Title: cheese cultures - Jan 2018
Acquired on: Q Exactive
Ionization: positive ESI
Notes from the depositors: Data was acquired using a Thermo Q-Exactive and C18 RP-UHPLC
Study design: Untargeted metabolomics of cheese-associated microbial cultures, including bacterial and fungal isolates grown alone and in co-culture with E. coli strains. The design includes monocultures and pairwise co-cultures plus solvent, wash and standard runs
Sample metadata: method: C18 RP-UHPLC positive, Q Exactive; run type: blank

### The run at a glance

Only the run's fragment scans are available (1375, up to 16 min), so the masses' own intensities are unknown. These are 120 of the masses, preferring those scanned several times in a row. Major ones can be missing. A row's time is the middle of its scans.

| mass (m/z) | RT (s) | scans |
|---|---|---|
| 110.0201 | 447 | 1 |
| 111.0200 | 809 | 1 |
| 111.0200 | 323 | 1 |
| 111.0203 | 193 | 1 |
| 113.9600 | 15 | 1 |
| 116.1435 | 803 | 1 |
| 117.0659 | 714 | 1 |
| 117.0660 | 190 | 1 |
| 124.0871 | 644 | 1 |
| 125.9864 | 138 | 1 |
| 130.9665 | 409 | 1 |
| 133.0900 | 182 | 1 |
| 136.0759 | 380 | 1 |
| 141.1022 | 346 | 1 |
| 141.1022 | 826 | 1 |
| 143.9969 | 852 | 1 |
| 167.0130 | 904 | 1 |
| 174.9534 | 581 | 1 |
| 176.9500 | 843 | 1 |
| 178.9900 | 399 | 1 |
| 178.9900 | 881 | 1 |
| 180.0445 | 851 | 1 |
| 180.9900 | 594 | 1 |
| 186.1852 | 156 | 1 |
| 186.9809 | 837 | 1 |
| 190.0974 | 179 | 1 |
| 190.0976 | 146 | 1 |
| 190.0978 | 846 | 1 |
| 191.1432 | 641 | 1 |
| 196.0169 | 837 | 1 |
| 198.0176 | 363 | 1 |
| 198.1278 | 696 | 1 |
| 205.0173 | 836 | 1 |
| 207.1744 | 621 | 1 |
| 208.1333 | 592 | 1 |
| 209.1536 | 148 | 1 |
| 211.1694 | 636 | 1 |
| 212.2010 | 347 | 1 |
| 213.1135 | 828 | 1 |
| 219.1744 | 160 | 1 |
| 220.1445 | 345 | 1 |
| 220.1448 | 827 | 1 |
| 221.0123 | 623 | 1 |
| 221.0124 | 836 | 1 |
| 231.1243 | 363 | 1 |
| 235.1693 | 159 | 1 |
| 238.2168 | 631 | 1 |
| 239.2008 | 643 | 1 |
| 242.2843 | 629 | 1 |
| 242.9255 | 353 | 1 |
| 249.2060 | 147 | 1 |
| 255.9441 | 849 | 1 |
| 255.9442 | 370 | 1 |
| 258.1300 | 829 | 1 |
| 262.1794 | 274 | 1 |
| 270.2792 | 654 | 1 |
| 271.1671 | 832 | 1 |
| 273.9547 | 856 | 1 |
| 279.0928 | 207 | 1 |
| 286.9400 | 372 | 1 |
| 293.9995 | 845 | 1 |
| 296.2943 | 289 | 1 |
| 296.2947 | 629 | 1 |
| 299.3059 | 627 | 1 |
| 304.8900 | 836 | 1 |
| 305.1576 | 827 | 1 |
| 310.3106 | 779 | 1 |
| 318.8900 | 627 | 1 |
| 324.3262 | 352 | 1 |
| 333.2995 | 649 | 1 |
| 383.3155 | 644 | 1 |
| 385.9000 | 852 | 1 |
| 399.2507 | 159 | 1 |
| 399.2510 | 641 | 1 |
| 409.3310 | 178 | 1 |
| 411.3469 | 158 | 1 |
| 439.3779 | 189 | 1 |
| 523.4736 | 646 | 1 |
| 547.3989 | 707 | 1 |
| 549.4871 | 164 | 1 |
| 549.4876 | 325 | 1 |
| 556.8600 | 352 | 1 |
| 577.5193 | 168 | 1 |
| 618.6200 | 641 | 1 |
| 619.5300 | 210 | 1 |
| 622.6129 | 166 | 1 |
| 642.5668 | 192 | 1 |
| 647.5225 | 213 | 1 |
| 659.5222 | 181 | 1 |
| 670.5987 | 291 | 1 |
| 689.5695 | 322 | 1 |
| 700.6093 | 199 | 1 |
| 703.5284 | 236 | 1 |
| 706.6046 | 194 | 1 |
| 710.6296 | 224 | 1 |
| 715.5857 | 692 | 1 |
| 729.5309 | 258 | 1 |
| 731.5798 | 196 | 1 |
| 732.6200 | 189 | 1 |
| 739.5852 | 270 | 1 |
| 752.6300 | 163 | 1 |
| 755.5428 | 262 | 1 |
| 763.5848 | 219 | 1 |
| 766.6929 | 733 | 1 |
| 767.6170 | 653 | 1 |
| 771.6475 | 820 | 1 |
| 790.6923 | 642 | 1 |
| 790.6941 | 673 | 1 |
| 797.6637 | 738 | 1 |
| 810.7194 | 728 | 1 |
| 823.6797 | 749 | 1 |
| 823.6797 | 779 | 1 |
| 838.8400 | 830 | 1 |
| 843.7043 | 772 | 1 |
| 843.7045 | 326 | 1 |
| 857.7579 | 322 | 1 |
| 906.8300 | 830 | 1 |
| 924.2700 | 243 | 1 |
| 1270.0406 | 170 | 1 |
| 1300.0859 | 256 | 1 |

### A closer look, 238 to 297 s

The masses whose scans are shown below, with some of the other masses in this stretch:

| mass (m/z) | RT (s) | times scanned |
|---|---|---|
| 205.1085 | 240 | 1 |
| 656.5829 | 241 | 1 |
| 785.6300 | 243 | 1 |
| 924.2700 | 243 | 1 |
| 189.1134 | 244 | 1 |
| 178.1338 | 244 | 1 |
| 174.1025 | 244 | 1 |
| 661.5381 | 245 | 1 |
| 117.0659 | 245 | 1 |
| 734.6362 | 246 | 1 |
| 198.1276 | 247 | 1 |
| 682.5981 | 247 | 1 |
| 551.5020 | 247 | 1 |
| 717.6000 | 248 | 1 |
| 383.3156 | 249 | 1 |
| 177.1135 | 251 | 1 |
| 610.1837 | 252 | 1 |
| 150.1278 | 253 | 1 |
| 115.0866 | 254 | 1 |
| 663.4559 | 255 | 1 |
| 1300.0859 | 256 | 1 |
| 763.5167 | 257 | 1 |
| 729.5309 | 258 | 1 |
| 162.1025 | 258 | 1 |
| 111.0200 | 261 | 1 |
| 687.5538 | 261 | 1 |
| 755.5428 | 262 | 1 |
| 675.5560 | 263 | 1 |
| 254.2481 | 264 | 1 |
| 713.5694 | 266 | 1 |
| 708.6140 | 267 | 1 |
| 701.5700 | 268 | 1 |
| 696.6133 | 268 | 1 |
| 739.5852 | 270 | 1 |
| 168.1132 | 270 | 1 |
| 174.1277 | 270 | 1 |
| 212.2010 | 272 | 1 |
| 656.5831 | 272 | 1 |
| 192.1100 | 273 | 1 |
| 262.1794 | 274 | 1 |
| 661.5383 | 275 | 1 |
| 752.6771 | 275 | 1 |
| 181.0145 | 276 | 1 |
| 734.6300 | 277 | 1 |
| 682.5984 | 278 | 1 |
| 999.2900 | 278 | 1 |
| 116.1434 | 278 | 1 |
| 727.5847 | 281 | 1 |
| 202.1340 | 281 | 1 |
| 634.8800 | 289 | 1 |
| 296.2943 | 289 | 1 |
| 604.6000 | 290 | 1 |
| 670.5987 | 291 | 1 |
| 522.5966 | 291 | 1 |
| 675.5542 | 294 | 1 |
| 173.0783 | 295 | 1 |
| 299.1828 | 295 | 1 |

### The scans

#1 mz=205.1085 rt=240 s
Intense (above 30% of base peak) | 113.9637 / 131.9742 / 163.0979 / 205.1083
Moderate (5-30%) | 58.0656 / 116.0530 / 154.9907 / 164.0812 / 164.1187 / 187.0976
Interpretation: Mass differences fit C2H2O to 163.0979. Small ions: 58.0656 C3H8N+.

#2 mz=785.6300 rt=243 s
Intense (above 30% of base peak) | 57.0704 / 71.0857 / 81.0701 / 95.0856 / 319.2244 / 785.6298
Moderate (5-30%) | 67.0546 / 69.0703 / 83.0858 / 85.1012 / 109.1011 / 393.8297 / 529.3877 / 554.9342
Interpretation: Small ions: 95.0856 C7H11+, 85.1012 C6H13+, 81.0701 C6H9+, 71.0857 C5H11+, 57.0704 C4H9+.

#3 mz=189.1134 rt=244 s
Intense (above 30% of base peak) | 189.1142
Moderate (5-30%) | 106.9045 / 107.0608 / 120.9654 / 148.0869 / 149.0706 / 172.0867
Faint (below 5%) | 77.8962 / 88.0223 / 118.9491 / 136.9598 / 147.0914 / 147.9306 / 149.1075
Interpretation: Mass differences fit NH3 to 172.0867. Ion formula C10H13N4+; adduct and structure open. This scan alone may not settle the call. (p = 0.91)

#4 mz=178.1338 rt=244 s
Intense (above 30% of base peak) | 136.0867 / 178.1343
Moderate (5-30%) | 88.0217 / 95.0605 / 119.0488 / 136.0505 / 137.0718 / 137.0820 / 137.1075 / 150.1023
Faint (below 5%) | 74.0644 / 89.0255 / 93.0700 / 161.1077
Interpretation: Mass differences fit NH3 to 161.1077, C2H4 to 150.1023, C3H6 to 136.0867. Fragments: 150.1023 C8H12N3+, 137.1075 C8H13N2+, 136.0867 C7H10N3+. Tentative composition C10H16N3+. (p = 0.78)

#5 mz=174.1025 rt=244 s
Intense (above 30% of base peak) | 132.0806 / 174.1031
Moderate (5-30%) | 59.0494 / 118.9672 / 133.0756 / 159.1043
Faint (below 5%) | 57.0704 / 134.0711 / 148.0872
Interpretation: Fragment formulas: 133.0756 C8H9N2+, 132.0806 C9H10N+. Ion formula C10H12N3+; adduct and structure open. (p = 0.99)

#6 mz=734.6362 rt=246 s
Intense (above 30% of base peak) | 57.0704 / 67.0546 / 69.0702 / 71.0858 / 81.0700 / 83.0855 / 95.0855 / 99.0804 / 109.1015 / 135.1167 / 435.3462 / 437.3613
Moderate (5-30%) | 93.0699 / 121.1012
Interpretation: Fragments: 437.3613 C27H49O4+, 95.0855 C7H11+, 81.0700 C6H9+, 71.0858 C5H11+. Ion C45H84NO6+, likely [M+NH4]+ of C45H80O6; structure open. (p = 0.97)

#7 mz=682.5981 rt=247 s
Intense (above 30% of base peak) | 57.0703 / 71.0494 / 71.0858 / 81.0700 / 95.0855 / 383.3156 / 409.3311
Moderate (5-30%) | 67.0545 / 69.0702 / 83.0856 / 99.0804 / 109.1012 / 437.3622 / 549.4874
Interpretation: triacylglycerol; TG 38:1; C41H76O6; [M+NH4]+.

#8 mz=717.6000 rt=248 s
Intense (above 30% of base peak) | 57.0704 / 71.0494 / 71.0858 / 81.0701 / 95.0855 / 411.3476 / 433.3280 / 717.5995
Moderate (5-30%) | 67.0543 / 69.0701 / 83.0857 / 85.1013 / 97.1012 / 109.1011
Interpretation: Ion C43H82NaO6+, likely [M+Na]+ of C43H82O6; structure open. (p = 0.97) Class: Glycerolipids.

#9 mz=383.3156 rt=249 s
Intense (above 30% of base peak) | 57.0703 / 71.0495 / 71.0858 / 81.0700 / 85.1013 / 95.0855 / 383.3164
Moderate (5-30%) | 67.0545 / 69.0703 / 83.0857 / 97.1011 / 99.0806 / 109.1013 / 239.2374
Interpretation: Assigned product ions: 95.0855 C7H11+, 71.0858 C5H11+, 71.0495 C4H7O+. Ion formula C23H43O4+; adduct and structure open. Possibly formed in the source. (p = 1.00)

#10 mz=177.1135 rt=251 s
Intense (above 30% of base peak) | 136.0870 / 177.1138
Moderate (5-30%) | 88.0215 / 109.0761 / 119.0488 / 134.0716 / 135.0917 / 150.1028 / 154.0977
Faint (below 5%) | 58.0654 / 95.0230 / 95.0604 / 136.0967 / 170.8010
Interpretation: Ion formula C9H13N4+; adduct and structure open. (p = 0.99)

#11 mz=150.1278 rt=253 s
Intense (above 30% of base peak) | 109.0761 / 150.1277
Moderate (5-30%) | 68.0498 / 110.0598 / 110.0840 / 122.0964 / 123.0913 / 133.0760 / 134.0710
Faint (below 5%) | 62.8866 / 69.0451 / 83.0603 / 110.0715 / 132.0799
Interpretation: Mass differences fit C2H4 to 122.0964. Ion formula C10H16N+; adduct and structure open.

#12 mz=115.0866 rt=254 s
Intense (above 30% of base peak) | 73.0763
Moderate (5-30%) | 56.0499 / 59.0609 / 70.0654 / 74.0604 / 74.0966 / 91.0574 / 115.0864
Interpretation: Peaks explained: 74.0604 C3H8NO+, 73.0763 C3H9N2+, 70.0654 C4H8N+, 59.0609 C2H7N2+, 56.0499 C3H6N+. Ion C5H11N2O+, likely [M+H]+ of C5H10N2O; structure open. (p = 0.96)

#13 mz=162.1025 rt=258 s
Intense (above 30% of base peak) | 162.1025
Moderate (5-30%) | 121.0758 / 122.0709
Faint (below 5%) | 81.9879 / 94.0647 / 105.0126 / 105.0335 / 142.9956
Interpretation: Tentative composition C9H12N3+. (p = 0.88)

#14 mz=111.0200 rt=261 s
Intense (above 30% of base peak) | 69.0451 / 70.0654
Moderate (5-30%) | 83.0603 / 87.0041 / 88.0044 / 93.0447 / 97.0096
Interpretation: Unassigned.

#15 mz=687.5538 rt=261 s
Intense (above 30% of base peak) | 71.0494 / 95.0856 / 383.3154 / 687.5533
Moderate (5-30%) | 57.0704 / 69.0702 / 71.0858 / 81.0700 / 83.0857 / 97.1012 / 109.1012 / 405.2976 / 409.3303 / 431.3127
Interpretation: Ion formula C41H76NaO6+; adduct and structure open. (p = 0.99) Class: Glycerolipids.

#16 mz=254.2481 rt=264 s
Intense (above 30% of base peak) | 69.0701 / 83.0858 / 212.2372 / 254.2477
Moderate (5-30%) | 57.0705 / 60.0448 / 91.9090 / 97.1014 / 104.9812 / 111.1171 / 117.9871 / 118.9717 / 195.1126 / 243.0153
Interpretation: Ion formula C16H32NO+; adduct and structure open. (p = 1.00).
Chance of each structure: N-[(Z)-tetradec-9-enyl]acetamide, CCCCC=CCCCCCCCCNC(C)=O as [M+H]+ 0.09; N-(3-hydroxytetradecan-2-yl)acetamide, CCCCCCCCCCCC(O)C(C)NC(C)=O as [M+H-H2O]+ 0.09; not listed 0.82

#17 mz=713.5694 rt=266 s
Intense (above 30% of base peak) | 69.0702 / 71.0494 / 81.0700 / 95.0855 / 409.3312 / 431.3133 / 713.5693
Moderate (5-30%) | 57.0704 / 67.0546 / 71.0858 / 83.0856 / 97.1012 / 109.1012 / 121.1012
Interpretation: Assigned product ions: 95.0855 C7H11+, 81.0700 C6H9+, 71.0494 C4H7O+, 69.0702 C5H9+. Tentative composition C43H78NaO6+.

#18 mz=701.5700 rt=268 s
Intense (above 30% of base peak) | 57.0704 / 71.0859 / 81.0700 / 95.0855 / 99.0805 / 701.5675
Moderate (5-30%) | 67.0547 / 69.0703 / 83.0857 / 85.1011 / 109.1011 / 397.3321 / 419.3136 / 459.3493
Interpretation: Tentative composition C42H78NaO6+.

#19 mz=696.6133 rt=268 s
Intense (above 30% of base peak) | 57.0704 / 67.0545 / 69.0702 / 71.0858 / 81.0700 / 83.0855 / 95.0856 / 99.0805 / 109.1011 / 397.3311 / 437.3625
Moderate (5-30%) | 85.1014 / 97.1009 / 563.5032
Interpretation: Assigned product ions: 397.3311 C24H45O4+, 95.0856 C7H11+, 81.0700 C6H9+, 71.0858 C5H11+. triacylglycerol; TG 39:1; C42H78O6; [M+NH4]+.

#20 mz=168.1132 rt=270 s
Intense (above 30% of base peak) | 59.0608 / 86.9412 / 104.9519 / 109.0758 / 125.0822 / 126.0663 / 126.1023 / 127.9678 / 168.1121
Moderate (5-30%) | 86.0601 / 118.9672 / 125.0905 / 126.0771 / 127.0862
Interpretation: Mass differences fit C2H2O to 126.1023, C3H6 to 126.0663. Ion formula C8H14N3O+; adduct and structure open. This ion alone may not settle the call.

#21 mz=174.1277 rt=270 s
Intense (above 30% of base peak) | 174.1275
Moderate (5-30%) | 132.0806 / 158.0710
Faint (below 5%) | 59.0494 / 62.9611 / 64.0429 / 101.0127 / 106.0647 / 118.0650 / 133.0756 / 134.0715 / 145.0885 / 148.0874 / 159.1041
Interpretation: Assigned ions: 132.0806 C9H10N+, 118.0650 C8H8N+, 106.0647 C7H8N+. Ion C12H16N+, likely [M+H]+ of C12H15N; structure open. (p = 0.90).
Chance of each structure for C12H15N [M+H]+: 2,2,4-Trimethyl-1,2-dihydroquinoline, CC1=CC(C)(C)Nc2ccccc21 0.30; not listed 0.70

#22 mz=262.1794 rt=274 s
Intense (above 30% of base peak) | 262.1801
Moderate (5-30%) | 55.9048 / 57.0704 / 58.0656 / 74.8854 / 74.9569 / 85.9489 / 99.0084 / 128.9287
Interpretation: Tentative composition C16H24NO2+. This scan alone may not settle the call.

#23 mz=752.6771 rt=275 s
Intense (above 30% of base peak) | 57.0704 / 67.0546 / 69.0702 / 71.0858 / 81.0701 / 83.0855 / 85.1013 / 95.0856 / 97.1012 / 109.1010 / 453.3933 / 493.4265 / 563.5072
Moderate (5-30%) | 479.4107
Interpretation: Level 3: TG 43:1 | C46H86O6 | [M+NH4]+. Sum composition; the individual chains are not resolved.

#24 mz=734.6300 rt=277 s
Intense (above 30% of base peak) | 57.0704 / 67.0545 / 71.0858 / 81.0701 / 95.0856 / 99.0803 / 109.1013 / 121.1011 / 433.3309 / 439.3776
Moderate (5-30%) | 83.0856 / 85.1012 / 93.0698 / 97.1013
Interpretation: [M+NH4]+ of TG 42:3, C45H80O6 (rule-based lipid annotation).

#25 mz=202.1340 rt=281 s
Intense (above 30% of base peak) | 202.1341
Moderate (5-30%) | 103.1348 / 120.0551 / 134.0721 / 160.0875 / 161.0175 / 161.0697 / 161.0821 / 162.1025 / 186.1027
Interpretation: Ion C12H16N3+, likely [M+H]+ of C12H15N3; structure open. (p = 0.96)

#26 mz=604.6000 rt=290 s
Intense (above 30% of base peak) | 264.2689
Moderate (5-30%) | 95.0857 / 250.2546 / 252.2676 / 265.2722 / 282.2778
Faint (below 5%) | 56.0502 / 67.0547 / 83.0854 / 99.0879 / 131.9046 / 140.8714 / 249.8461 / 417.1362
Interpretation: Lipid: Cer 18:1;O2/22:0 (C40H79NO3, [M+H-H2O]+). Double-bond positions are not determined.

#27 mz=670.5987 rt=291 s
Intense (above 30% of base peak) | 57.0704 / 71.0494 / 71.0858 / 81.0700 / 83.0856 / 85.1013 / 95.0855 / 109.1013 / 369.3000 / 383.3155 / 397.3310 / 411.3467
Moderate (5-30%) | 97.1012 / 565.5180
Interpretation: [M+NH4]+ of TG 37:0, C40H76O6 (rule-based lipid annotation).

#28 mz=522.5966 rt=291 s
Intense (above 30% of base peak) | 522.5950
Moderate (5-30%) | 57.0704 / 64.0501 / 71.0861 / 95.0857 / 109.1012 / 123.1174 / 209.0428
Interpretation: Ion formula C36H76N+; adduct and structure open.

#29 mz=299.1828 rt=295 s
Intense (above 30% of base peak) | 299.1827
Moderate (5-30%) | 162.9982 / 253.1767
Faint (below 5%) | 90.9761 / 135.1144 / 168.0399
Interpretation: Mass differences fit CH2O2 to 253.1767. Small ions: 168.0399 C6H6N3O3+.

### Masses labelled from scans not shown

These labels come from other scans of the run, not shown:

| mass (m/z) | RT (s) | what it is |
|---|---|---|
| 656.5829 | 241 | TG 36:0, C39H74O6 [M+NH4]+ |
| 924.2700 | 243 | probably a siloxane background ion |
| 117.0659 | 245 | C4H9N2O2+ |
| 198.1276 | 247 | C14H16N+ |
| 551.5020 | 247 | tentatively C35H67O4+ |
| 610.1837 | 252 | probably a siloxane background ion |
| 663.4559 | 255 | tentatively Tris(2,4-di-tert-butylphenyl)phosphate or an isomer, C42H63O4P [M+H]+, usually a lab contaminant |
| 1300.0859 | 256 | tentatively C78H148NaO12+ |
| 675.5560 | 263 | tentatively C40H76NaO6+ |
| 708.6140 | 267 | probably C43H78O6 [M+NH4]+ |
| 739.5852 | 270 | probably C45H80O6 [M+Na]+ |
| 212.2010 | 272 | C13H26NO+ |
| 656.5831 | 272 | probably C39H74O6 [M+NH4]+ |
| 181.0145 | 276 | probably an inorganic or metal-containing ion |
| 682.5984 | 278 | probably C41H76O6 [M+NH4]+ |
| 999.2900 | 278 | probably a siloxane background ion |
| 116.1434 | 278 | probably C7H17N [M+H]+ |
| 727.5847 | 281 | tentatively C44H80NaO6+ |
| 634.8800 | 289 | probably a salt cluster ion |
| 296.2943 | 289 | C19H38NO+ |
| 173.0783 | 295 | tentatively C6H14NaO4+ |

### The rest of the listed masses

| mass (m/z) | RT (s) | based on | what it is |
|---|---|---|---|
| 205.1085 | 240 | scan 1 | unknown |
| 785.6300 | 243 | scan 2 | unknown |
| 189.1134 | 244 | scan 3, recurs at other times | probably C10H13N4+ (perhaps background, or a peak's tail) |
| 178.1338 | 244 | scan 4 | tentatively C10H16N3+ |
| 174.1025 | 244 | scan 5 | C10H12N3+ |
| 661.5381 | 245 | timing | probably [M+Na]+ of the molecule that gives 656.5829 (TG 36:0) |
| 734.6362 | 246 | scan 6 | probably C45H80O6 [M+NH4]+ |
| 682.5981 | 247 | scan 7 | TG 38:1, C41H76O6 [M+NH4]+ |
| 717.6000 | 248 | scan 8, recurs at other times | probably C43H82O6 [M+Na]+ (perhaps background, or a peak's tail) |
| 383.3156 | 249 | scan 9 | C23H43O4+ |
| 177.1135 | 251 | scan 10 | C9H13N4+ |
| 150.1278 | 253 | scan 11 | probably C10H16N+ |
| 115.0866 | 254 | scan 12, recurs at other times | probably C5H10N2O [M+H]+ (perhaps background, or a peak's tail) |
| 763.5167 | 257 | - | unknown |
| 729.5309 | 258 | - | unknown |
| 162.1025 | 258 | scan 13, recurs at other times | tentatively C9H12N3+ (perhaps background, or a peak's tail) |
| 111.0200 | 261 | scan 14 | unknown |
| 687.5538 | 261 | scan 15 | C41H76NaO6+ |
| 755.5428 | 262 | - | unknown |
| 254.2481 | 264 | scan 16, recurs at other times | C16H32NO+ (perhaps background, or a peak's tail) |
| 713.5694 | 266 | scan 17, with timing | probably [M+Na]+ of the molecule that gives 708.6140 (C43H78O6) |
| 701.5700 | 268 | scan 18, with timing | probably [M+Na]+ of the molecule that gives 696.6133 (TG 39:1) |
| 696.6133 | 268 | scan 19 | TG 39:1, C42H78O6 [M+NH4]+ |
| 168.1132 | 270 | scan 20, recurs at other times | probably C8H14N3O+ (perhaps background, or a peak's tail) |
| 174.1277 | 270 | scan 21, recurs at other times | probably C12H15N [M+H]+ (perhaps background, or a peak's tail) |
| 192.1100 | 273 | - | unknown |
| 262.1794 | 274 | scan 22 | tentatively C16H24NO2+ |
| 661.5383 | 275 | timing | probably [M+Na]+ of the molecule that gives 656.5831 (C39H74O6) |
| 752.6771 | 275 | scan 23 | TG 43:1, C46H86O6 [M+NH4]+ |
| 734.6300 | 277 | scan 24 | TG 42:3, C45H80O6 [M+NH4]+ |
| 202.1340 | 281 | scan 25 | probably C12H15N3 [M+H]+ |
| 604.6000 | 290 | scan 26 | Cer 18:1;O2/22:0, C40H79NO3 [M+H-H2O]+ |
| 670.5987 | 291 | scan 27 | TG 37:0, C40H76O6 [M+NH4]+ |
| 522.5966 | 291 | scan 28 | probably C36H76N+ |
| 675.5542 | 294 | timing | probably [M+Na]+ of the molecule that gives 670.5987 (TG 37:0) |
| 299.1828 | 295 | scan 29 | unknown |

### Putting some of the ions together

- At 241 s, 2 masses probably come from one molecule, TG 36:0 (C39H74O6): 656.5829 [M+NH4]+ and 661.5381 [M+Na]+.
- At 267 s, 2 masses probably come from one molecule, C43H78O6: 708.6140 [M+NH4]+ and 713.5694 [M+Na]+.
- At 268 s, 2 masses probably come from one molecule, TG 39:1 (C42H78O6): 696.6133 [M+NH4]+ and 701.5700 [M+Na]+.
- At 272 s, 2 masses probably come from one molecule, C39H74O6: 656.5831 [M+NH4]+ and 661.5383 [M+Na]+.
- At 291 s, 2 masses probably come from one molecule, TG 37:0 (C40H76O6): 670.5987 [M+NH4]+ and 675.5542 [M+Na]+.